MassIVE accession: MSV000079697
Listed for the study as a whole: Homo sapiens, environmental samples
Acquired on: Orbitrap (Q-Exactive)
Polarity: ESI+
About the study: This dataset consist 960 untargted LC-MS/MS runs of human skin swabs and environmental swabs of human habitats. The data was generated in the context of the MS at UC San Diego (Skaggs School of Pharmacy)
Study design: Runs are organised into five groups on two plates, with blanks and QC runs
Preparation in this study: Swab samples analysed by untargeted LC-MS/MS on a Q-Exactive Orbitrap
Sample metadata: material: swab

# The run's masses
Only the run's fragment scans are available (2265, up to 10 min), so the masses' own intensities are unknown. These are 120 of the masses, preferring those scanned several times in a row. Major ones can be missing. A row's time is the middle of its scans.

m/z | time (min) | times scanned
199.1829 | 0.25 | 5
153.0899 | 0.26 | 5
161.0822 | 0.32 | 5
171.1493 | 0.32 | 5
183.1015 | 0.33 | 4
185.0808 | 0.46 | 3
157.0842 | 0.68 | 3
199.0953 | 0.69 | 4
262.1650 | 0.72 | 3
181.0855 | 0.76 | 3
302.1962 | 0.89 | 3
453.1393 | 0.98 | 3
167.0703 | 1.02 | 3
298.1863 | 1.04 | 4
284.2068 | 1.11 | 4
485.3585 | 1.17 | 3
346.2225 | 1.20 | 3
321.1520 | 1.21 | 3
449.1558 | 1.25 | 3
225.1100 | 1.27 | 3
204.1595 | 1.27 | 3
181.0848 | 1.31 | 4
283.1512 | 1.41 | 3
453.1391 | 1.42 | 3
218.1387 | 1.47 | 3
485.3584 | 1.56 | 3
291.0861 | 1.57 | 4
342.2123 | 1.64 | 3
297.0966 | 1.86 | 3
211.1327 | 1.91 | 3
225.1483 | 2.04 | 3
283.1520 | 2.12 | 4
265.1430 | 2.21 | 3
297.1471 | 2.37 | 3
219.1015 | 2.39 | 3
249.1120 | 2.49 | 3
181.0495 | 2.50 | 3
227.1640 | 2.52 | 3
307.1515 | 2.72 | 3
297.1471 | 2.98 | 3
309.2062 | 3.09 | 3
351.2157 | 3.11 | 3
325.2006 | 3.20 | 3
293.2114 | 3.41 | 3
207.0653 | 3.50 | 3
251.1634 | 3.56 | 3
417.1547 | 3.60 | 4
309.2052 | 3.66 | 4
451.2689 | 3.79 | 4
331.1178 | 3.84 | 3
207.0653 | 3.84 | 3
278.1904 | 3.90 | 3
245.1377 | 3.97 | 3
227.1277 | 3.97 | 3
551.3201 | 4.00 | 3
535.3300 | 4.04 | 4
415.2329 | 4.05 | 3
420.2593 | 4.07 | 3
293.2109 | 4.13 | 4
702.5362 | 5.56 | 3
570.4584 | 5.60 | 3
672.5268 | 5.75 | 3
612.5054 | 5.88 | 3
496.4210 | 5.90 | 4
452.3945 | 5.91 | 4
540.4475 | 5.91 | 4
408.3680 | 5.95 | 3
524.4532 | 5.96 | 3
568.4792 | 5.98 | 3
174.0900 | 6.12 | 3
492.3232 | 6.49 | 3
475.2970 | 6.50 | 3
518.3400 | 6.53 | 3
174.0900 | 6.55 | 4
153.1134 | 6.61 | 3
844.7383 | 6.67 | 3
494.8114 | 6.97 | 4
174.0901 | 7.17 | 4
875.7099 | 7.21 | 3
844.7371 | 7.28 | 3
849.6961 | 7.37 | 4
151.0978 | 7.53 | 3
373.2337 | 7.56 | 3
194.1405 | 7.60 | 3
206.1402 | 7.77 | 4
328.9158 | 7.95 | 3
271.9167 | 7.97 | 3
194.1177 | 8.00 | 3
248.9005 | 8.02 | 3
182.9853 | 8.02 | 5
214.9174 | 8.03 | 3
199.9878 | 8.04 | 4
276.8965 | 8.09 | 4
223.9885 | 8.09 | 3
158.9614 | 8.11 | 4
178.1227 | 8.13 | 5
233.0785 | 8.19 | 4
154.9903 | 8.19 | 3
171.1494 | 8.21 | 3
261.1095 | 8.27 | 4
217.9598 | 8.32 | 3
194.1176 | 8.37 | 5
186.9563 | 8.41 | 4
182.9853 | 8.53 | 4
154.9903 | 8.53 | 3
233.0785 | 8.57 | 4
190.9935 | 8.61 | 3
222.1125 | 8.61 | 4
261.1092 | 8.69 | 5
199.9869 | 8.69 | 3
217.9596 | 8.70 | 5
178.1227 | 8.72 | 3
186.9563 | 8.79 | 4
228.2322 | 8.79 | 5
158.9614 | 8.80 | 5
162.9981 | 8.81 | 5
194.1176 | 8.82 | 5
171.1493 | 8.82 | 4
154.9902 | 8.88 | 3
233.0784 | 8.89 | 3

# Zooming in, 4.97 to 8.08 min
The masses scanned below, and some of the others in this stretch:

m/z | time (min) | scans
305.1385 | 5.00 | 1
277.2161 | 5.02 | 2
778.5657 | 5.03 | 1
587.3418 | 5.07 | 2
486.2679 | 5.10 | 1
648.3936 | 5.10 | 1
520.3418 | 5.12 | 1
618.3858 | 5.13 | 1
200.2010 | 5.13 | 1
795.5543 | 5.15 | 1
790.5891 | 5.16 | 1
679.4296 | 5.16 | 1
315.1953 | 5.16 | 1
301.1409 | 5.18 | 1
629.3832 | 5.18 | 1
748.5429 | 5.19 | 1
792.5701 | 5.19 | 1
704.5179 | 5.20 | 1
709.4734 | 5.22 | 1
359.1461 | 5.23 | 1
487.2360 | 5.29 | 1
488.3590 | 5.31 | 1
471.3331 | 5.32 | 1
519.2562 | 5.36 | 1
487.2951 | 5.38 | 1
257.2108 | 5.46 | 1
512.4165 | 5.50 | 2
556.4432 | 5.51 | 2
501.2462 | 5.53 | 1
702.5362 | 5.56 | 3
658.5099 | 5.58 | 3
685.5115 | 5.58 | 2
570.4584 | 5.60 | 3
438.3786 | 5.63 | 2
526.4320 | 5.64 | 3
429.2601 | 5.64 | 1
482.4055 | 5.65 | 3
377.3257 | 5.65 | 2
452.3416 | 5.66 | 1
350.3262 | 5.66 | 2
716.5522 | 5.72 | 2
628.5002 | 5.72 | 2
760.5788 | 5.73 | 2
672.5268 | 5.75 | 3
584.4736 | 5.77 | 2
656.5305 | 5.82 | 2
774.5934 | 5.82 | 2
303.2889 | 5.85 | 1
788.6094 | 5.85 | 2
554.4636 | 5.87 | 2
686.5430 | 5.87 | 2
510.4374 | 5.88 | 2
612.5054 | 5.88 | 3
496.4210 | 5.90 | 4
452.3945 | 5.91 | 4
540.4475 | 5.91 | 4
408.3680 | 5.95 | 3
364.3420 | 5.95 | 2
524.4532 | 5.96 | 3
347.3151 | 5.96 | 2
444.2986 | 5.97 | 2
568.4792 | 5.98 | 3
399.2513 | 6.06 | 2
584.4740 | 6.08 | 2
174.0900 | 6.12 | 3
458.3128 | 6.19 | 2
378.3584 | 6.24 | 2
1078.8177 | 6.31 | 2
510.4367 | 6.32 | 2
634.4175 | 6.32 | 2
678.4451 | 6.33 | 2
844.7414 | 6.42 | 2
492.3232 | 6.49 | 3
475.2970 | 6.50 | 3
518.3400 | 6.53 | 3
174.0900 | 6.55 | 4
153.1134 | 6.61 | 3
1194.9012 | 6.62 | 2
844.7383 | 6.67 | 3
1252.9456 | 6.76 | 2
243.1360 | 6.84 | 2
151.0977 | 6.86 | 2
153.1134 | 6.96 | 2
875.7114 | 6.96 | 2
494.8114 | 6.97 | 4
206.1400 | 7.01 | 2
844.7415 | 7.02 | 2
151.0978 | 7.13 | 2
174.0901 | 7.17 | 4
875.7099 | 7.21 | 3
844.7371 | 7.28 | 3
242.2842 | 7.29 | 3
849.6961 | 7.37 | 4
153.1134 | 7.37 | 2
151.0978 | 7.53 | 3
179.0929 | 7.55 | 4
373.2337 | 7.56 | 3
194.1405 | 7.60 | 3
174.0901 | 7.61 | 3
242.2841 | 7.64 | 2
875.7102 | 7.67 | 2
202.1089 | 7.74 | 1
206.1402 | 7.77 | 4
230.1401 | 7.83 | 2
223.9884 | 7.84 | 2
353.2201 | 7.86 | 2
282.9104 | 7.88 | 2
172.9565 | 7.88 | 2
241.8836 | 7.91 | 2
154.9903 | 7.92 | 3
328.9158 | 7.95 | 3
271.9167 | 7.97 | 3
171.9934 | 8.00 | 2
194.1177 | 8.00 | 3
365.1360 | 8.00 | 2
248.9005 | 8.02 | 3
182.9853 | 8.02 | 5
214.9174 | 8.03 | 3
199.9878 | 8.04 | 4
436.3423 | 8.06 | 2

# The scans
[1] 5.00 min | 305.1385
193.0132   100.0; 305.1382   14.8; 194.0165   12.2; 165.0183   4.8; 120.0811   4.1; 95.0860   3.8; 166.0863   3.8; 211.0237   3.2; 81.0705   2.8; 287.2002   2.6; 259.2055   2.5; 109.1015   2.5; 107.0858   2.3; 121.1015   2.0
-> Tentative formulas, best first: C17H21O5+ 0.50. If C17H21O5+: fragment formulas: 193.0132 C9H5O5+, 165.0183 C8H5O4+.

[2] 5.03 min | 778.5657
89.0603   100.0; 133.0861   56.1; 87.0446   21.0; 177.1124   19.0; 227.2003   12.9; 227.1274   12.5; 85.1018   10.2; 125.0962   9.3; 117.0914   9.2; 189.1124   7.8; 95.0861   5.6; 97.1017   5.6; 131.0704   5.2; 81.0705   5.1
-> Small ions: 133.0861 C6H13O3+, 131.0704 C6H11O3+, 125.0962 C8H13O+, 117.0914 C6H13O2+, 97.1017 C7H13+, 95.0861 C7H11+, 89.0603 C4H9O2+, 87.0446 C4H7O2+, 85.1018 C6H13+, 81.0705 C6H9+. Possible markers: 133.0861 (polyethylene glycol unit), 89.0603 (polyethylene glycol unit).

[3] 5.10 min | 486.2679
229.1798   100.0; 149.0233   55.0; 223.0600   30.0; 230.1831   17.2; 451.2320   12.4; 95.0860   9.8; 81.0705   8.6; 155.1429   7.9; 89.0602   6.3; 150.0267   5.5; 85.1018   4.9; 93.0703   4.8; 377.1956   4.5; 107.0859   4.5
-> Mass differences fit H2O + NH3 to 451.2320. Small ions: 155.1429 C10H19O+, 95.0860 C7H11+, 89.0602 C4H9O2+, 81.0705 C6H9+. Tentative formulas, best first: C24H40NO9+ 0.15.

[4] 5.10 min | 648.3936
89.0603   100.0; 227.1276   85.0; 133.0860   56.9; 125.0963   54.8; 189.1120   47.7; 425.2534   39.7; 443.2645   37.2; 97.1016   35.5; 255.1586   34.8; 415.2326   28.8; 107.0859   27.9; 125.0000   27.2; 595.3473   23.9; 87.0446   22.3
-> Composition C32H58NO12+; not identified further. Class: Glycerolipids.
Assigned peaks:
m/z 87.0446 C4H7O2+
m/z 89.0603 C4H9O2+
m/z 97.1016 C7H13+
m/z 107.0859 C8H11+
m/z 125.0963 C8H13O+
m/z 133.0860 C6H13O3+
m/z 189.1120 C9H17O4+
m/z 227.1276 C12H19O4+
m/z 255.1586 C14H23O4+
m/z 415.2326 C21H35O8+
m/z 425.2534 C23H37O7+
m/z 443.2645 C23H39O8+
m/z 595.3473 C32H51O10+ (2 H2O + NH3 lost)

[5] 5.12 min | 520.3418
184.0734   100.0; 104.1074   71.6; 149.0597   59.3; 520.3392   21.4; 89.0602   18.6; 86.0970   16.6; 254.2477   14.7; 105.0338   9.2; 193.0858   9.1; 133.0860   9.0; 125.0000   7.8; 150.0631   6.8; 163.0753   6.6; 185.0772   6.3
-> Composition C26H51NO7P+; not identified further. Class: Glycerophospholipids.
Assigned peaks:
m/z 86.0970 C5H12N+
m/z 104.1074 C5H14NO+
m/z 105.0338 C7H5O+
m/z 125.0000 C2H6O4P+
m/z 149.0597 C9H9O2+
m/z 163.0753 C10H11O2+
m/z 184.0734 C5H15NO4P+
m/z 193.0858 C11H13O3+
m/z 254.2477 C16H32NO+
m/z 520.3392 C26H51NO7P+ precursor

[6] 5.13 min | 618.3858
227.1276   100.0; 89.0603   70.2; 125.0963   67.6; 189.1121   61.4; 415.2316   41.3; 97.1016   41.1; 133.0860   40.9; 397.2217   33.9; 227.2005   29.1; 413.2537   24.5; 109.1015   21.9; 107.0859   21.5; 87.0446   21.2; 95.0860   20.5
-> Best ion formula, uncertain: C31H56NO11+.
Assigned peaks:
m/z 87.0446 C4H7O2+
m/z 89.0603 C4H9O2+
m/z 95.0860 C7H11+
m/z 97.1016 C7H13+
m/z 107.0859 C8H11+
m/z 109.1015 C8H13+
m/z 125.0963 C8H13O+
m/z 133.0860 C6H13O3+
m/z 189.1121 C9H17O4+
m/z 227.1276 C12H19O4+
m/z 227.2005 C14H27O2+
m/z 397.2217 C21H33O7+
m/z 413.2537 C22H37O7+
m/z 415.2316 C21H35O8+

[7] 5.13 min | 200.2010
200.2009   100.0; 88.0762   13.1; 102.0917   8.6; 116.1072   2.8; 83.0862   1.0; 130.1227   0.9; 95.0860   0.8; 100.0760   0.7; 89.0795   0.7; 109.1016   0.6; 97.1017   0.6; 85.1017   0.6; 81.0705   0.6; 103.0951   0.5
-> [M+H]+ of C12H25NO; probably Dodecanamide, CCCCCCCCCCCC(N)=O or a near isomer. Class: Fatty Acyls.
Assigned peaks:
m/z 81.0705 C6H9+
m/z 83.0862 C6H11+ (C6H15NO lost)
m/z 85.1017 C6H13+ (C6H13NO lost)
m/z 88.0762 C4H10NO+ (C8H16 lost)
m/z 95.0860 C7H11+
m/z 97.1017 C7H13+ (C5H13NO lost)
m/z 100.0760 C5H10NO+ (C7H16 lost)
m/z 102.0917 C5H12NO+ (C7H14 lost)
m/z 109.1016 C8H13+
m/z 116.1072 C6H14NO+ (C6H12 lost)
m/z 130.1227 C7H16NO+ (C5H10 lost)
m/z 200.2009 C12H26NO+ precursor

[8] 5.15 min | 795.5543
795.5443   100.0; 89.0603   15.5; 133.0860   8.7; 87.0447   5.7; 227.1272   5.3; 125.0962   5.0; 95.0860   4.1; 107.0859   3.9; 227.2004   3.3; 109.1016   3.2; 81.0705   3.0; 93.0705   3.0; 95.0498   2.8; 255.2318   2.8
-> Small ions: 133.0860 C6H13O3+, 125.0962 C8H13O+, 109.1016 C8H13+, 107.0859 C8H11+, 95.0860 C7H11+, 95.0498 C6H7O+, 93.0705 C7H9+, 89.0603 C4H9O2+, 87.0447 C4H7O2+, 81.0705 C6H9+. Possible markers: 133.0860 (polyethylene glycol unit), 89.0603 (polyethylene glycol unit).

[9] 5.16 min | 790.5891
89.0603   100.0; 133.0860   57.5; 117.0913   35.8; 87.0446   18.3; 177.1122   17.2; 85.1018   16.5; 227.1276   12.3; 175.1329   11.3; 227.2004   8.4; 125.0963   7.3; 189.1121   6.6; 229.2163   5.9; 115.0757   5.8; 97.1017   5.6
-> Ion C39H84NO14+, likely [M+NH4]+ of C39H80O14; structure open.
Structure candidates for C39H80O14 [M+NH4]+, most likely first:
CCCCCCCCCCCCCOCCOCCOCCOCCOCCOCCOCCOCCOCCOCCOCCOCCOCCO: 0.45
CC(C)CCCCCCCCCCOCCOCCOCCOCCOCCOCCOCCOCCOCCOCCOCCOCCOCCO: 0.05
something else: 0.50
Assigned peaks:
m/z 85.1018 C6H13+
m/z 87.0446 C4H7O2+
m/z 89.0603 C4H9O2+
m/z 97.1017 C7H13+
m/z 115.0757 C6H11O2+
m/z 117.0913 C6H13O2+
m/z 125.0963 C8H13O+
m/z 133.0860 C6H13O3+
m/z 175.1329 C9H19O3+
m/z 177.1122 C8H17O4+
m/z 189.1121 C9H17O4+
m/z 227.1276 C12H19O4+
m/z 227.2004 C14H27O2+
m/z 229.2163 C14H29O2+

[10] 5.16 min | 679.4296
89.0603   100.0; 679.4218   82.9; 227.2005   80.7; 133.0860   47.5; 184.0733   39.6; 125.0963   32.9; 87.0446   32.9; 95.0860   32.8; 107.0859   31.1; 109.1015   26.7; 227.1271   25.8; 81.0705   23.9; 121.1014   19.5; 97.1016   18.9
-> Small ions: 133.0860 C6H13O3+, 125.0963 C8H13O+, 121.1014 C9H13+, 109.1015 C8H13+, 107.0859 C8H11+, 97.1016 C7H13+, 95.0860 C7H11+, 89.0603 C4H9O2+, 87.0446 C4H7O2+, 81.0705 C6H9+. Possible markers: 133.0860 (polyethylene glycol unit), 89.0603 (polyethylene glycol unit).

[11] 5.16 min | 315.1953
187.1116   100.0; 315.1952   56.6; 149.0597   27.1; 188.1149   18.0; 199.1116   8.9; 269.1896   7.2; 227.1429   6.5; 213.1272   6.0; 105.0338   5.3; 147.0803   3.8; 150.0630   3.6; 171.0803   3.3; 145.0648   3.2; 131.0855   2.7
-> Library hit: 1,4a-dimethyl-9-oxo-7-propan-2-yl-3,4,10,10a-tetrahydro-2H-phenanthrene-1-carboxylic acid; C20H26O3; [M+H]+; CC(C)c1ccc2c(c1)C(=O)CC1C(C)(C(=O)O)CCCC21C. Belongs to Lipids and lipid-like molecules / Prenol lipids.
Assigned peaks:
m/z 131.0855 C10H11+ (C10H16O3 lost)
m/z 145.0648 C10H9O+ (C10H18O2 lost)
m/z 147.0803 C10H11O+ (C10H16O2 lost)
m/z 171.0803 C12H11O+ (C8H16O2 lost)
m/z 187.1116 C13H15O+ (C7H12O2 lost)
m/z 199.1116 C14H15O+ (C6H12O2 lost)
m/z 213.1272 C15H17O+ (C5H10O2 lost)
m/z 227.1429 C16H19O+ (C4H8O2 lost)
m/z 269.1896 C19H25O+ (CH2O2 lost)
m/z 315.1952 C20H27O3+ precursor

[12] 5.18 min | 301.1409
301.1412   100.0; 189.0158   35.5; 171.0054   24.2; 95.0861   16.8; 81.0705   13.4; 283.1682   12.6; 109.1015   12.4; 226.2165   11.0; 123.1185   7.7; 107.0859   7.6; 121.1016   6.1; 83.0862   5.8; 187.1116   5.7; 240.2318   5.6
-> [M+Na]+ of C16H22O4; best candidate, uncertain: MEHP, CCCCC(CC)COC(=O)c1ccccc1C(=O)O.
Structure candidates for C16H22O4 [M+Na]+, most likely first:
MEHP, CCCCC(CC)COC(=O)c1ccccc1C(=O)O: 0.57
something else: 0.43
Assigned peaks:
m/z 81.0705 C6H9+
m/z 83.0862 C6H11+
m/z 95.0861 C7H11+
m/z 107.0859 C8H11+ (C8H11NaO4 lost)
m/z 109.1015 C8H13+ (C8H9NaO4 lost)
m/z 121.1016 C9H13+ (C7H9NaO4 lost)
m/z 187.1116 C13H15O+ (C3H7NaO3 lost)
m/z 189.0158 C8H6NaO4+ (C8H16 lost)
m/z 301.1412 C16H22NaO4+ precursor

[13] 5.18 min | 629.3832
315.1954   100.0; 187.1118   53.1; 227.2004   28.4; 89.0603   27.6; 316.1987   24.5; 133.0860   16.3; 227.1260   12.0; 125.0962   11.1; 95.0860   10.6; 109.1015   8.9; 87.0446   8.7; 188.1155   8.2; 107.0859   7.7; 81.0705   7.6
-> Appears at about the same time as scan 11, and together they fit one molecule, C20H26O3, as [M+H]+ there and [2M+H]+ here. So this ion is probably C40H53O6+.
Assigned peaks:
m/z 81.0705 C6H9+
m/z 87.0446 C4H7O2+
m/z 95.0860 C7H11+
m/z 107.0859 C8H11+
m/z 109.1015 C8H13+
m/z 125.0962 C8H13O+
m/z 187.1118 C13H15O+
m/z 227.2004 C14H27O2+
m/z 315.1954 C20H27O3+

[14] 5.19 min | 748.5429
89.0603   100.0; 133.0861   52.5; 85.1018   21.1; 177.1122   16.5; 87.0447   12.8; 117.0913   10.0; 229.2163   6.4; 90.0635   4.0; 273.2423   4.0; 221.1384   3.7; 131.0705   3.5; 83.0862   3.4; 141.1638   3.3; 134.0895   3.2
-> Ion C36H78NO14+, likely [M+NH4]+ of C36H74O14; structure open. A better scan would help confirm this.
Structure candidates for C36H74O14 [M+NH4]+, most likely first:
CCCCCCCCCCOCCOCCOCCOCCOCCOCCOCCOCCOCCOCCOCCOCCOCCO: 0.24
something else: 0.76
Assigned peaks:
m/z 85.1018 C6H13+
m/z 87.0447 C4H7O2+
m/z 89.0603 C4H9O2+
m/z 117.0913 C6H13O2+
m/z 133.0861 C6H13O3+
m/z 177.1122 C8H17O4+
m/z 229.2163 C14H29O2+
m/z 273.2423 C16H33O3+

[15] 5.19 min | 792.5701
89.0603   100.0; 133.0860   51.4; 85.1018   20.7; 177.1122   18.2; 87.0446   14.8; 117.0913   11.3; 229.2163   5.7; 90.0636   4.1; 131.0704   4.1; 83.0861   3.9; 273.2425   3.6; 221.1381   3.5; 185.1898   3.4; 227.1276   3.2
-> Tentatively CCCCCCCCCCOCCOCCOCCOCCOCCOCCOCCOCCOCCOCCOCCOCCOCCOCCO or a related isomer (C38H78O15, [M+NH4]+). A better scan would help confirm this.
Assigned peaks:
m/z 85.1018 C6H13+
m/z 87.0446 C4H7O2+
m/z 89.0603 C4H9O2+
m/z 117.0913 C6H13O2+
m/z 131.0704 C6H11O3+
m/z 133.0860 C6H13O3+
m/z 177.1122 C8H17O4+
m/z 229.2163 C14H29O2+

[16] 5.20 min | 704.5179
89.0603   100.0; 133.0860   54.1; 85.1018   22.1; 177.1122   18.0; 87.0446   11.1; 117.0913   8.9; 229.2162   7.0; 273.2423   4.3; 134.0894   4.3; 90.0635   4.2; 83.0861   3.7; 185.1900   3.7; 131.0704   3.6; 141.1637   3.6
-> Tentatively CCCCCCCCCCOCCOCCOCCOCCOCCOCCOCCOCCOCCOCCOCCOCCO or a related isomer (C34H70O13, [M+NH4]+). Class: Organooxygen compounds.
Assigned peaks:
m/z 85.1018 C6H13+
m/z 87.0446 C4H7O2+
m/z 89.0603 C4H9O2+
m/z 117.0913 C6H13O2+
m/z 133.0860 C6H13O3+
m/z 177.1122 C8H17O4+
m/z 229.2162 C14H29O2+
m/z 273.2423 C16H33O3+

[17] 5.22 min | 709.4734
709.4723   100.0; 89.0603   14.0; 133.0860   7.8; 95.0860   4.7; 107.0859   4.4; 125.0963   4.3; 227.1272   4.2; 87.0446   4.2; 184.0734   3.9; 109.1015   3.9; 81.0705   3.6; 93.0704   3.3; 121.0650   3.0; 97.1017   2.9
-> Appears at about the same time as scan 16, and together they fit one molecule, C34H70O13, as [M+NH4]+ there and [M+Na]+ here. That would make the ion C34H70NaO13+.
Assigned peaks:
m/z 81.0705 C6H9+
m/z 87.0446 C4H7O2+
m/z 89.0603 C4H9O2+
m/z 93.0704 C7H9+
m/z 95.0860 C7H11+
m/z 97.1017 C7H13+
m/z 107.0859 C8H11+
m/z 109.1015 C8H13+
m/z 121.0650 C8H9O+
m/z 125.0963 C8H13O+
m/z 133.0860 C6H13O3+
m/z 227.1272 C12H19O4+
m/z 709.4723 C34H70NaO13+ precursor

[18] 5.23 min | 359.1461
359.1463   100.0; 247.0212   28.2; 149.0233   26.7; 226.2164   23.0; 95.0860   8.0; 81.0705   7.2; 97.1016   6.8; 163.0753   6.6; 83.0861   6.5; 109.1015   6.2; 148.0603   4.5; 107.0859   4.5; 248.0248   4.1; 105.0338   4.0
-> Best ion formula, uncertain: C18H24NaO6+.
Assigned peaks:
m/z 81.0705 C6H9+
m/z 83.0861 C6H11+
m/z 95.0860 C7H11+
m/z 97.1016 C7H13+
m/z 105.0338 C7H5O+
m/z 107.0859 C8H11+
m/z 109.1015 C8H13+
m/z 149.0233 C8H5O3+
m/z 163.0753 C10H11O2+ (C8H13NaO4 lost)
m/z 247.0212 C10H8NaO6+ (C8H16 lost)
m/z 359.1463 C18H24NaO6+ precursor

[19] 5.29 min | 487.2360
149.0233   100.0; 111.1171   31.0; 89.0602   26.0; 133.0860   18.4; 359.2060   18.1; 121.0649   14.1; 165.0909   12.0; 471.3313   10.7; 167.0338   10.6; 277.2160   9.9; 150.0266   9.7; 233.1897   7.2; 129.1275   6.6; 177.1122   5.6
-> Tentative formulas, best first: C24H39O8S+ 0.78. If C24H39O8S+: fragments: 359.2060 C18H31O7+, 277.2160 C18H29O2+, 233.1897 C16H25O+, 177.1122 C8H17O4+, 167.0338 C8H7O4+, 165.0909 C10H13O2+, 149.0233 C8H5O3+, 133.0860 C6H13O3+, 129.1275 C8H17O+, 121.0649 C8H9O+, 111.1171 C8H15+, 89.0602 C4H9O2+.

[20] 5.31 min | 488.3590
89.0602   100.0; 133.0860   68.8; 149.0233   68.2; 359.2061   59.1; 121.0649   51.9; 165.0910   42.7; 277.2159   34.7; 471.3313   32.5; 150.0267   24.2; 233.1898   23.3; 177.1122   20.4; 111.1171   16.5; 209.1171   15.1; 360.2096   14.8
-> Likely CC(C)(C)CC(C)(C)c1ccc(OCCOCCOCCOCCOCCOCCO)cc1 (C26H46O7, [M+NH4]+). Class: Benzene and substituted derivatives. A better scan would help confirm this.
Structure candidates for C26H46O7 [M+NH4]+, most likely first:
CC(C)(C)CC(C)(C)c1ccc(OCCOCCOCCOCCOCCOCCO)cc1: 0.72
something else: 0.28
Assigned peaks:
m/z 111.1171 C8H15+
m/z 121.0649 C8H9O+
m/z 149.0233 C8H5O3+
m/z 165.0910 C10H13O2+
m/z 209.1171 C12H17O3+
m/z 233.1898 C16H25O+
m/z 359.2061 C18H31O7+ (C8H19N lost)
m/z 471.3313 C26H47O7+ (NH3 lost)

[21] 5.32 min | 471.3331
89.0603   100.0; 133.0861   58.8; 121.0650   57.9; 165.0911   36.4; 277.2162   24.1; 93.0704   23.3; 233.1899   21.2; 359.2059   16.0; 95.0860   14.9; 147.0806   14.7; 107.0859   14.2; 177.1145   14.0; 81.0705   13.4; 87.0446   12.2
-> Elutes with scan 20, and the two masses fit one molecule, C26H46O7, as [M+NH4]+ there and [M+H]+ here. The ion is then C26H47O7+.
Structure candidates for C26H46O7 [M+H]+, most likely first:
CC(C)(C)CC(C)(C)c1ccc(OCCOCCOCCOCCOCCOCCO)cc1: 0.47
CCCCCCCCc1ccc(OCCOCCOCCOCCOCCOCCO)cc1: 0.04
something else: 0.49
Assigned peaks:
m/z 81.0705 C6H9+
m/z 87.0446 C4H7O2+
m/z 93.0704 C7H9+
m/z 95.0860 C7H11+
m/z 107.0859 C8H11+
m/z 121.0650 C8H9O+
m/z 147.0806 C10H11O+
m/z 165.0911 C10H13O2+
m/z 233.1899 C16H25O+
m/z 277.2162 C18H29O2+ (C8H18O5 lost)
m/z 359.2059 C18H31O7+ (C8H16 lost)

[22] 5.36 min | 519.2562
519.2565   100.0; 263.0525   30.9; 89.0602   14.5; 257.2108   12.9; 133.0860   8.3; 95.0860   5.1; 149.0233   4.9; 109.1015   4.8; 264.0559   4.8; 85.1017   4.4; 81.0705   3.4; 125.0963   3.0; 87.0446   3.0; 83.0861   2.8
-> Ion C26H40NaO9+, likely [M+Na]+ of C26H40O9; structure open.
Assigned peaks:
m/z 81.0705 C6H9+
m/z 83.0861 C6H11+
m/z 85.1017 C6H13+
m/z 87.0446 C4H7O2+
m/z 89.0602 C4H9O2+
m/z 95.0860 C7H11+
m/z 109.1015 C8H13+
m/z 125.0963 C8H13O+
m/z 133.0860 C6H13O3+
m/z 149.0233 C8H5O3+
m/z 257.2108 C15H29O3+
m/z 263.0525 C11H12NaO6+
m/z 519.2565 C26H40NaO9+ precursor

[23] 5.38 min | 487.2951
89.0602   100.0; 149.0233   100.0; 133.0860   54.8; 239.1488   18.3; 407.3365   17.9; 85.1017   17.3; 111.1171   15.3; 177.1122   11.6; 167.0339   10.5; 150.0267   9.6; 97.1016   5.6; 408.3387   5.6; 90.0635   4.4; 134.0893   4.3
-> Tentatively C12-alkyl-5-ethoxy-sulfate, CCCCCCCCCCCCOCCOCCOCCOCCOCCOS(=O)(=O)O or a related isomer (C22H46O9S, [M+H]+). Class: Organic sulfuric acids and derivatives.
Assigned peaks:
m/z 85.1017 C6H13+
m/z 89.0602 C4H9O2+
m/z 97.1016 C7H13+
m/z 111.1171 C8H15+
m/z 133.0860 C6H13O3+
m/z 149.0233 C8H5O3+
m/z 167.0339 C8H7O4+
m/z 177.1122 C8H17O4+
m/z 239.1488 C10H23O6+
m/z 407.3365 C22H47O6+ (SO3 lost)

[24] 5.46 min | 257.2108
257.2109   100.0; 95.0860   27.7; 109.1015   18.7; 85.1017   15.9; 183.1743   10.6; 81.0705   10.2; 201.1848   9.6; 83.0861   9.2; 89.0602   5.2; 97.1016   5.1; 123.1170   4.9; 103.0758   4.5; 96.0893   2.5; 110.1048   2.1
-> Probably MG 12:0, C15H30O4, as [M+H-H2O]+.
Assigned peaks:
m/z 81.0705 C6H9+ (C9H20O3 lost)
m/z 83.0861 C6H11+ (C9H18O3 lost)
m/z 85.1017 C6H13+ (C9H16O3 lost)
m/z 95.0860 C7H11+ (C8H18O3 lost)
m/z 97.1016 C7H13+ (C8H16O3 lost)
m/z 103.0758 C5H11O2+ (C10H18O lost)
m/z 109.1015 C8H13+ (C7H16O3 lost)
m/z 123.1170 C9H15+ (C6H14O3 lost)
m/z 183.1743 C12H23O+ (C3H6O2 lost)
m/z 201.1848 C12H25O2+ (C3H4O lost)
m/z 257.2109 C15H29O3+ precursor

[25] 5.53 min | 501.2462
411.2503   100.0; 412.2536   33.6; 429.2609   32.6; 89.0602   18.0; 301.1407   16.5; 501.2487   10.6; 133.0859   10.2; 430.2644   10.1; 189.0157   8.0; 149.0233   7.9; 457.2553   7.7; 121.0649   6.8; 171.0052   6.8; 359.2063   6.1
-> Ion C26H38NaO8+, likely [M+Na]+ of C26H38O8; structure open.
Assigned peaks:
m/z 89.0602 C4H9O2+
m/z 121.0649 C8H9O+
m/z 133.0859 C6H13O3+
m/z 149.0233 C8H5O3+
m/z 189.0157 C8H6NaO4+
m/z 301.1407 C16H22NaO4+
m/z 359.2063 C18H31O7+ (C8H7NaO lost)
m/z 411.2503 C24H36NaO4+ (C2H2O4 lost)
m/z 429.2609 C24H38NaO5+ (C2O3 lost)
m/z 457.2553 C25H38NaO6+ (CO2 lost)
m/z 501.2487 C26H38NaO8+ precursor

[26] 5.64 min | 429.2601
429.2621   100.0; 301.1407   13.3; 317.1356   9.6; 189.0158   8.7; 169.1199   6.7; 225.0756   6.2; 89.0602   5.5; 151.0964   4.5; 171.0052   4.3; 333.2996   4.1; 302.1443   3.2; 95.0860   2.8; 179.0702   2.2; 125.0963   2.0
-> Ion C24H38NaO5+, likely [M+Na]+ of C24H38O5; structure open.
Assigned peaks:
m/z 95.0860 C7H11+
m/z 125.0963 C8H13O+
m/z 151.0964 C6H15O4+
m/z 169.1199 C8H18NaO2+
m/z 179.0702 C10H11O3+
m/z 189.0158 C8H6NaO4+
m/z 225.0756 C11H13O5+
m/z 301.1407 C16H22NaO4+ (C8H16O lost)
m/z 317.1356 C16H22NaO5+ (C8H16 lost)
m/z 429.2621 C24H38NaO5+ precursor

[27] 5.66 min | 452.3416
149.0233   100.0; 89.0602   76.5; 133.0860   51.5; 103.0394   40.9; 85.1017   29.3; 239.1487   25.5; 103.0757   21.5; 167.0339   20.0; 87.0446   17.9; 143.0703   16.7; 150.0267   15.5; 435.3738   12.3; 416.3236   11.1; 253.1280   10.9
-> Small ions: 143.0703 C7H11O3+, 133.0860 C6H13O3+, 103.0757 C5H11O2+, 103.0394 C4H7O3+, 89.0602 C4H9O2+, 87.0446 C4H7O2+, 85.1017 C6H13+. Possible markers: 133.0860 (polyethylene glycol unit), 89.0602 (polyethylene glycol unit). Tentative formulas, best first: C23H50NO5S+ 0.08.

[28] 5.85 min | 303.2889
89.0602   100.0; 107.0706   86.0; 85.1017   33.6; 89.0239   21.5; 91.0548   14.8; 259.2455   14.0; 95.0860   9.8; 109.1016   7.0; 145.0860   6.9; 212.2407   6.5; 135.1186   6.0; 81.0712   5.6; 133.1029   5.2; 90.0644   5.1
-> Ion C18H39O3+, likely [M+H]+ of C18H38O3; structure open.
Structure candidates for C18H38O3 [M+H]+, most likely first:
2-(2-tetradecoxyethoxy)ethanol, CCCCCCCCCCCCCCOCCOCCO: 0.52
something else: 0.48
Assigned peaks:
m/z 85.1017 C6H13+
m/z 95.0860 C7H11+
m/z 107.0706 C4H11O3+ (C14H28 lost)
m/z 109.1016 C8H13+

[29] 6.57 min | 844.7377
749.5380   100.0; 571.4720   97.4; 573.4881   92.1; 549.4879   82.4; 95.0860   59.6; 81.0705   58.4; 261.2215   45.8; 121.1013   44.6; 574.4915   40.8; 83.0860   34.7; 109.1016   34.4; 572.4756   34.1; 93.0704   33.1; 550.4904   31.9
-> Lipid: TG 50:4 (C53H94O6, [M+NH4]+).
Assigned peaks:
m/z 81.0705 C6H9+
m/z 83.0860 C6H11+
m/z 93.0704 C7H9+
m/z 95.0860 C7H11+
m/z 109.1016 C8H13+
m/z 121.1013 C9H13+
m/z 261.2215 C18H29O+
m/z 549.4879 C35H65O4+
m/z 571.4720 C37H63O4+
m/z 573.4881 C37H65O4+

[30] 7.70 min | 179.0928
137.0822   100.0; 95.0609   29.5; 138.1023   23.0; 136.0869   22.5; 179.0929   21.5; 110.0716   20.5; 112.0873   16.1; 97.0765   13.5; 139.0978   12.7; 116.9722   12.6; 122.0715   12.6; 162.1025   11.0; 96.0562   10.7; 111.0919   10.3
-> Ion C8H11N4O+, likely [M+H]+ of C8H10N4O; structure open.
Assigned peaks:
m/z 95.0609 C5H7N2+ (C3H4N2O lost)
m/z 96.0562 C4H6N3+ (C4H5NO lost)
m/z 97.0765 C5H9N2+ (C3H2N2O lost)
m/z 110.0716 C5H8N3+ (C3H3NO lost)
m/z 111.0919 C6H11N2+ (C2N2O lost)
m/z 112.0873 C5H10N3+ (C3HNO lost)
m/z 122.0715 C6H8N3+ (C2H3NO lost)
m/z 136.0869 C7H10N3+ (HNCO lost)
m/z 137.0822 C6H9N4+ (C2H2O lost)
m/z 179.0929 C8H11N4O+ precursor

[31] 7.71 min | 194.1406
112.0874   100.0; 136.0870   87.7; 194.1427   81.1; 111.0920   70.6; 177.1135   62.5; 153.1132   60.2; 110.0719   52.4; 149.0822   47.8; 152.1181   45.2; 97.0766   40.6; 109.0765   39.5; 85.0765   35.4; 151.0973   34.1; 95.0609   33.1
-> Mass differences fit NH3 to 177.1135, C2H7N to 149.0822. Tentative formulas, best first: C9H16N5+ 0.76. If C9H16N5+: fragment formulas: 153.1132 C7H13N4+, 152.1181 C8H14N3+, 151.0973 C7H11N4+, 149.0822 C7H9N4+, 136.0870 C7H10N3+, 112.0874 C5H10N3+, 111.0920 C6H11N2+, 110.0719 C5H8N3+, 109.0765 C6H9N2+, 97.0766 C5H9N2+, 95.0609 C5H7N2+, 85.0765 C4H9N2+.

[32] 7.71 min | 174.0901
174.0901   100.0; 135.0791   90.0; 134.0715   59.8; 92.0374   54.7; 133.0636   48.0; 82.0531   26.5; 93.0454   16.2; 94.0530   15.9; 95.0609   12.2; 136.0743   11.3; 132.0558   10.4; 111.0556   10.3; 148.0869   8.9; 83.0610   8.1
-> Small ions: 134.0715 C7H8N3+, 132.0558 C7H6N3+.

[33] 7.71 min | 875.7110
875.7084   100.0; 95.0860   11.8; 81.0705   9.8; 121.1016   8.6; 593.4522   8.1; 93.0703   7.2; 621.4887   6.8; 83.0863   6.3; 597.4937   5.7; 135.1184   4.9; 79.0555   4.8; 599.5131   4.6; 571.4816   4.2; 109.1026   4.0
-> Best ion formula, uncertain: C55H96NaO6+.
Assigned peaks:
m/z 81.0705 C6H9+
m/z 83.0863 C6H11+
m/z 93.0703 C7H9+
m/z 95.0860 C7H11+
m/z 121.1016 C9H13+
m/z 593.4522 C37H62NaO4+
m/z 621.4887 C41H65O4+
m/z 875.7084 C55H96NaO6+ precursor

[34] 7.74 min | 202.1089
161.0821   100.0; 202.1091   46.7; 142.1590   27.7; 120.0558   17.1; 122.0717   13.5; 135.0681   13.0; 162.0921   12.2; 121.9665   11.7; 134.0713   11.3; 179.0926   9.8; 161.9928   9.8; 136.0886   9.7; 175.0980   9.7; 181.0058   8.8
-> Best ion formula, uncertain: C10H12N5+.
Assigned peaks:
m/z 120.0558 C6H6N3+ (C4H6N2 lost)
m/z 122.0717 C6H8N3+ (C4H4N2 lost)
m/z 134.0713 C7H8N3+ (C3H4N2 lost)
m/z 161.0821 C8H9N4+ (C2H3N lost)
m/z 175.0980 C9H11N4+ (HCN lost)
m/z 202.1091 C10H12N5+ precursor

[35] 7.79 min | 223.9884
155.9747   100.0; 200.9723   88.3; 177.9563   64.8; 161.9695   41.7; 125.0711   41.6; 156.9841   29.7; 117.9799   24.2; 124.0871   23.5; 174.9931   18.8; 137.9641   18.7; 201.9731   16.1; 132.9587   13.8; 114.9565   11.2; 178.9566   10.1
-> Likely inorganic or metal-containing ion.

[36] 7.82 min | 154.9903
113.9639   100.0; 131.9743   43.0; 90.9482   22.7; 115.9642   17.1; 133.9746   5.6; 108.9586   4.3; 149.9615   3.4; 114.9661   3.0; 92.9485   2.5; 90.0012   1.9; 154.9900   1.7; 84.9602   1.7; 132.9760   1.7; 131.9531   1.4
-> Likely inorganic or metal-containing ion.

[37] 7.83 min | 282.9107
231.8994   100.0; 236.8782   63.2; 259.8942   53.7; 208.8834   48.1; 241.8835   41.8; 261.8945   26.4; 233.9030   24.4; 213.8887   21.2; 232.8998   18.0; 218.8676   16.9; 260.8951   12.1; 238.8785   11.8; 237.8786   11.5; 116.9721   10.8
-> Likely inorganic or metal-containing ion.

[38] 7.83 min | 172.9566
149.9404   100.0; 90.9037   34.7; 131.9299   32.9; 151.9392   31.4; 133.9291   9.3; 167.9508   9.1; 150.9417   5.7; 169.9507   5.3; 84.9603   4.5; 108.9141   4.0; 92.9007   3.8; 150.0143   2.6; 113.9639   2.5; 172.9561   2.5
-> Likely inorganic or metal-containing ion.

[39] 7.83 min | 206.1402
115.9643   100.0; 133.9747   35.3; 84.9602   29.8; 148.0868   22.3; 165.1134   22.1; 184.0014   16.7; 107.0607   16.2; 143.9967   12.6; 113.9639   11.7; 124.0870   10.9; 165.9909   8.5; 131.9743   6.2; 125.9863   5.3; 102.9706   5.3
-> Composition C10H16N5+; not identified further. A better scan would help confirm this. Some main peaks are unassigned, so the spectrum may be mixed.

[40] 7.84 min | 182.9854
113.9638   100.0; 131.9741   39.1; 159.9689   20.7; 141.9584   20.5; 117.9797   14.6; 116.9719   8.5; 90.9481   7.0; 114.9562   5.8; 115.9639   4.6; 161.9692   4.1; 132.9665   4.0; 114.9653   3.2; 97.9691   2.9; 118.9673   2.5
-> Likely inorganic or metal-containing ion.

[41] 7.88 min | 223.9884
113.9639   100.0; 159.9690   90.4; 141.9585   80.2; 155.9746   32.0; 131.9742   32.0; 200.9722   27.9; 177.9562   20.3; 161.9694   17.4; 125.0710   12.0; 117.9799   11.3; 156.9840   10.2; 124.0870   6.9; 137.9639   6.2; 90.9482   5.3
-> Likely inorganic or metal-containing ion.

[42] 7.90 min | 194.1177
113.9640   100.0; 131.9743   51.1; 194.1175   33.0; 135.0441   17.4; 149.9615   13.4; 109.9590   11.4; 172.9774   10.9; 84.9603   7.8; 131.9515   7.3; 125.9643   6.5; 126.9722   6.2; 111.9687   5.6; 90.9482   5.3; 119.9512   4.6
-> Best ion formula, uncertain: C11H16NO2+. Some main peaks are unassigned, so the spectrum may be mixed.

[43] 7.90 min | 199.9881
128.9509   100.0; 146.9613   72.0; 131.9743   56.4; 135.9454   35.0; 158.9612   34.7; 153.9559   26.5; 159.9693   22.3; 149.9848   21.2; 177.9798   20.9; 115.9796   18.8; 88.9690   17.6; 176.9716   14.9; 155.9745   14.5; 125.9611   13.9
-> Likely inorganic or metal-containing ion.

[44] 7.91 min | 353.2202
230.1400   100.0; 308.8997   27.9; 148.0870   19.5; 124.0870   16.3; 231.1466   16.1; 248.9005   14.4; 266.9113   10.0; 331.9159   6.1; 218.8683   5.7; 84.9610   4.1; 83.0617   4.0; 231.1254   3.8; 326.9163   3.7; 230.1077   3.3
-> Reads as magnesium adduct ion (MgC13H35N3O4S+).

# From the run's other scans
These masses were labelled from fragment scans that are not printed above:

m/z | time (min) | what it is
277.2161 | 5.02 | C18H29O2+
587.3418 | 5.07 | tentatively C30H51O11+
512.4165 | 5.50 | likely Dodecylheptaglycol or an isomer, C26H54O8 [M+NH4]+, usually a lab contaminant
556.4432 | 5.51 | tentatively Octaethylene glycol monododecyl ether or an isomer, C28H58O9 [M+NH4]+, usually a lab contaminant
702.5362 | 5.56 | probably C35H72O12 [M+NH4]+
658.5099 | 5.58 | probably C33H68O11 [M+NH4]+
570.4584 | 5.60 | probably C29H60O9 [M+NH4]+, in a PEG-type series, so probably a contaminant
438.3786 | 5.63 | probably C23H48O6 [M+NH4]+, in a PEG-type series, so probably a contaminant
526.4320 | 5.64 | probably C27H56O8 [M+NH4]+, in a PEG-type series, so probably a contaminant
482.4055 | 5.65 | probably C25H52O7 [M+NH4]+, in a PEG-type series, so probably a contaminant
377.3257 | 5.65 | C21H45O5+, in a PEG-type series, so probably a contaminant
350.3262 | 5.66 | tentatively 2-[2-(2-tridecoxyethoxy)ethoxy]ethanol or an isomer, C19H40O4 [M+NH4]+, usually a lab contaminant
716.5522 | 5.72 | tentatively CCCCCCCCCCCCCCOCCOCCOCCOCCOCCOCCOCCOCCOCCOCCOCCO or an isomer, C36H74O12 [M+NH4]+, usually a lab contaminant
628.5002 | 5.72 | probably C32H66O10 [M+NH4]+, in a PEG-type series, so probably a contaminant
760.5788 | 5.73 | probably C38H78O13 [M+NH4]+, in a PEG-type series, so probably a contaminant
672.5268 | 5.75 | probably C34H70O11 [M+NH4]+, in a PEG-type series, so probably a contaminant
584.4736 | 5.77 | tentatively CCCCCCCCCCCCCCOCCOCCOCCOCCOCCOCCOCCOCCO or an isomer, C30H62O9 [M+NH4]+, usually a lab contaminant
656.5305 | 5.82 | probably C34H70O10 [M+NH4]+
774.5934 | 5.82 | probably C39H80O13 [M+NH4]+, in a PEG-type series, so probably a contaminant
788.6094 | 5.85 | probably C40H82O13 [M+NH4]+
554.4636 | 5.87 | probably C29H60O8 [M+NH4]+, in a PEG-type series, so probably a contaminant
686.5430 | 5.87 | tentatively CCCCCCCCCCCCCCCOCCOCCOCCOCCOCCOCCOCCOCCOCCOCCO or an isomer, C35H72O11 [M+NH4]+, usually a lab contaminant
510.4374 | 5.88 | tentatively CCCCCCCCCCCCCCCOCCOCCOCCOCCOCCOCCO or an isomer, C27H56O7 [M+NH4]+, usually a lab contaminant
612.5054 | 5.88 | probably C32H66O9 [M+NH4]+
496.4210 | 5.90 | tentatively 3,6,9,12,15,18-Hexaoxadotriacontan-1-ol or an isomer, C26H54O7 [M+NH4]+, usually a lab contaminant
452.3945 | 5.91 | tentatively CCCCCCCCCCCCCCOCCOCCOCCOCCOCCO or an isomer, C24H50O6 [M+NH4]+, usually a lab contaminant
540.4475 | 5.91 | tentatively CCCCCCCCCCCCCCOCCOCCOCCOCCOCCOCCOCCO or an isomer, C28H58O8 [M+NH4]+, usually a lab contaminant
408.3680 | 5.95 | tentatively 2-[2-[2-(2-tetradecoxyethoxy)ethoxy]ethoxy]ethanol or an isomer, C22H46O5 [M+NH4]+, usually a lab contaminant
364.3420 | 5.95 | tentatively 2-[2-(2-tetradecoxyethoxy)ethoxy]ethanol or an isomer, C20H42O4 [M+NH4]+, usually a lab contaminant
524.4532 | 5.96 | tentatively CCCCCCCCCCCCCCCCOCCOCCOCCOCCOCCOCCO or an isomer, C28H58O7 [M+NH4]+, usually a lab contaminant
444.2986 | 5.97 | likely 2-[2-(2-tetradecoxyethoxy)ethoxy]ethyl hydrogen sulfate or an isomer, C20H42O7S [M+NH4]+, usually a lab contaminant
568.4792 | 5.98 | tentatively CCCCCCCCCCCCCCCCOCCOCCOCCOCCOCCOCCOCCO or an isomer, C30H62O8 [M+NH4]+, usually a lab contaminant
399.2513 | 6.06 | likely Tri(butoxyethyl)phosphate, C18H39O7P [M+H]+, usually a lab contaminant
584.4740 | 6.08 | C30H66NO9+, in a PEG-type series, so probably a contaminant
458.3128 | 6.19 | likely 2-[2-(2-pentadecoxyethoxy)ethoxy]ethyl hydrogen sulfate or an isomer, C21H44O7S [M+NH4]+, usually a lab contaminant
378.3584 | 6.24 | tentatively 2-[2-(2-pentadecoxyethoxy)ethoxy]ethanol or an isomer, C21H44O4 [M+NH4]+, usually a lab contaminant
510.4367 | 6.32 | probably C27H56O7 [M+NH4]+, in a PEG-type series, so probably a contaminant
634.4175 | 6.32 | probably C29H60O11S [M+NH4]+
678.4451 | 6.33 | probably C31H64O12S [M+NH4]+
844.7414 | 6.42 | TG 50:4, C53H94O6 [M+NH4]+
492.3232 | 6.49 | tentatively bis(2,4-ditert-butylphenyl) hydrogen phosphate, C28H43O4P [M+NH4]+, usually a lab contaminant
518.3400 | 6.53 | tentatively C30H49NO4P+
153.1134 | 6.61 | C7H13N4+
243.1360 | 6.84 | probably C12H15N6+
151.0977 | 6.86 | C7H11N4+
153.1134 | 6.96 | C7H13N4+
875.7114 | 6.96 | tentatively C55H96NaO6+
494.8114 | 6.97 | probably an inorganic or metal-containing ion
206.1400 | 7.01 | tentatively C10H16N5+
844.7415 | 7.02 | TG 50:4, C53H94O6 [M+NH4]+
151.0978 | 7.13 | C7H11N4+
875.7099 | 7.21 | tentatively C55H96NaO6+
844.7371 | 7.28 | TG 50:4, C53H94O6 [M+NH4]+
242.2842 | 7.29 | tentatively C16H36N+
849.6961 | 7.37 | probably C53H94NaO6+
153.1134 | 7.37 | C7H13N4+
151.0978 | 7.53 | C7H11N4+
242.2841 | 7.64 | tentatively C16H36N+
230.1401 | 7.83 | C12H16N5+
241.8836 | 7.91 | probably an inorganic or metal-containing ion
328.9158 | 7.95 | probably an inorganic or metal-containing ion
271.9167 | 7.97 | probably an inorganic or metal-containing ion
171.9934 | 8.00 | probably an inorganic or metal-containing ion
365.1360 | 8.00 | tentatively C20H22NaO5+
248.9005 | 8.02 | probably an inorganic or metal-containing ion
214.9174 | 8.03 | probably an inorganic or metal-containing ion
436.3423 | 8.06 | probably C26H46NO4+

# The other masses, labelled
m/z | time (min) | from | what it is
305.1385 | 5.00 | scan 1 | no label
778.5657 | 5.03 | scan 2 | no label
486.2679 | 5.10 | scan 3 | no label
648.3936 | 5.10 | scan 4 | C32H58NO12+
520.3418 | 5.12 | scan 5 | C26H51NO7P+
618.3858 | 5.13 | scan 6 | tentatively C31H56NO11+
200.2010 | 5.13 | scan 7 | likely Dodecanamide or an isomer, C12H25NO [M+H]+, usually a lab contaminant
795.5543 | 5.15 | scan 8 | no label
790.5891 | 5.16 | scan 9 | probably C39H80O14 [M+NH4]+
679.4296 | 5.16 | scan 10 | no label
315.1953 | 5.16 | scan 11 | putatively 1,4a-dimethyl-9-oxo-7-propan-2-yl-3,4,10,10a-tetrahydro-2H-phenanthrene-1-carboxylic acid, C20H26O3 [M+H]+
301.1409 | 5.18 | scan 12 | tentatively MEHP, C16H22O4 [M+Na]+, usually a lab contaminant
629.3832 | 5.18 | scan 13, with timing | probably [2M+H]+ of the molecule that gives 315.1953 (C20H26O3)
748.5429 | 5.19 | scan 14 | probably C36H74O14 [M+NH4]+, in a PEG-type series, so probably a contaminant
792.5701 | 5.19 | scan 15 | tentatively CCCCCCCCCCOCCOCCOCCOCCOCCOCCOCCOCCOCCOCCOCCOCCOCCOCCO or an isomer, C38H78O15 [M+NH4]+, usually a lab contaminant
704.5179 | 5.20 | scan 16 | tentatively CCCCCCCCCCOCCOCCOCCOCCOCCOCCOCCOCCOCCOCCOCCOCCO or an isomer, C34H70O13 [M+NH4]+, usually a lab contaminant
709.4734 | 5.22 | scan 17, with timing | probably [M+Na]+ of the molecule that gives 704.5179 (C34H70O13), usually a lab contaminant
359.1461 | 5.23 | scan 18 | tentatively C18H24NaO6+
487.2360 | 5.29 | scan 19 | no label
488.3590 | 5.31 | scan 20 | likely CC(C)(C)CC(C)(C)c1ccc(OCCOCCOCCOCCOCCOCCO)cc1, C26H46O7 [M+NH4]+, usually a lab contaminant
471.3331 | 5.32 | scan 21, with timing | probably [M+H]+ of the molecule that gives 488.3590 (C26H46O7), usually a lab contaminant
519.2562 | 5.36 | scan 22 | probably C26H40O9 [M+Na]+
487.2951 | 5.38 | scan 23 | tentatively C12-alkyl-5-ethoxy-sulfate or an isomer, C22H46O9S [M+H]+, usually a lab contaminant
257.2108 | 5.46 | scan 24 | likely MG 12:0, C15H30O4 [M+H-H2O]+
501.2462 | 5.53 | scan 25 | probably C26H38O8 [M+Na]+
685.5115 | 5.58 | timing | probably [M+H]+ of the molecule that gives 702.5362 (C35H72O12)
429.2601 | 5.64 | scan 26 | probably C24H38O5 [M+Na]+
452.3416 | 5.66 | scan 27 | no label
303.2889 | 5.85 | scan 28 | probably C18H38O3 [M+H]+
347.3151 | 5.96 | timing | probably [M+H]+ of the molecule that gives 364.3420 (tentatively 2-[2-(2-tetradecoxyethoxy)ethoxy]ethanol or an isomer), usually a lab contaminant
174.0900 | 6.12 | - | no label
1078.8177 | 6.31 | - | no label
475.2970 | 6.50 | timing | probably [M+H]+ of the molecule that gives 492.3232 (C28H43O4P), usually a lab contaminant
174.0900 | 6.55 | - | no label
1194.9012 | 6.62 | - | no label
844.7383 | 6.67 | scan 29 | TG 50:4, C53H94O6 [M+NH4]+
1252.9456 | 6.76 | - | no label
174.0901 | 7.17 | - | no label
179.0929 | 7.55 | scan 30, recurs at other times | probably C8H10N4O [M+H]+ (perhaps background, or a peak's tail)
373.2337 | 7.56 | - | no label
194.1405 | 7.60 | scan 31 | no label
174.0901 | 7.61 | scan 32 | no label
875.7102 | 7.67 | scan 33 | tentatively C55H96NaO6+
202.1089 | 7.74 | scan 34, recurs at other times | tentatively C10H12N5+ (perhaps background, or a peak's tail)
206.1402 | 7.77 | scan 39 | probably C10H16N5+ (the spectrum may be mixed)
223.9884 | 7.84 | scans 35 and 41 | probably an inorganic or metal-containing ion
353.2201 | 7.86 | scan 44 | probably a magnesium adduct ion
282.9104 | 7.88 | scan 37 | probably an inorganic or metal-containing ion
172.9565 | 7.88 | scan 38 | probably an inorganic or metal-containing ion
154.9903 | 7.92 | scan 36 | probably an inorganic or metal-containing ion
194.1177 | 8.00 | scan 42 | tentatively C11H16NO2+ (the spectrum may be mixed)
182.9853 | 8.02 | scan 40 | probably an inorganic or metal-containing ion
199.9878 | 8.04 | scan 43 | probably an inorganic or metal-containing ion

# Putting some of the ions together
- At 5.16 min, 2 masses probably come from one molecule, putatively 1,4a-dimethyl-9-oxo-7-propan-2-yl-3,4,10,10a-tetrahydro-2H-phenanthrene-1-carboxylic acid (C20H26O3): 315.1953 [M+H]+ and 629.3832 [2M+H]+.
- At 5.20 min, 2 masses probably come from one molecule, tentatively CCCCCCCCCCOCCOCCOCCOCCOCCOCCOCCOCCOCCOCCOCCOCCO or an isomer (C34H70O13), usually a lab contaminant: 704.5179 [M+NH4]+ and 709.4734 [M+Na]+.
- At 5.31 min, 2 masses probably come from one molecule, likely CC(C)(C)CC(C)(C)c1ccc(OCCOCCOCCOCCOCCOCCO)cc1 (C26H46O7), usually a lab contaminant: 488.3590 [M+NH4]+ and 471.3331 [M+H]+.
- At 5.56 min, 2 masses probably come from one molecule, C35H72O12: 702.5362 [M+NH4]+ and 685.5115 [M+H]+.
- At 5.95 min, 2 masses probably come from one molecule, tentatively 2-[2-(2-tetradecoxyethoxy)ethoxy]ethanol or an isomer (C20H42O4), usually a lab contaminant: 364.3420 [M+NH4]+ and 347.3151 [M+H]+.
- At 6.49 min, 2 masses probably come from one molecule, tentatively bis(2,4-ditert-butylphenyl) hydrogen phosphate (C28H43O4P), usually a lab contaminant: 492.3232 [M+NH4]+ and 475.2970 [M+H]+.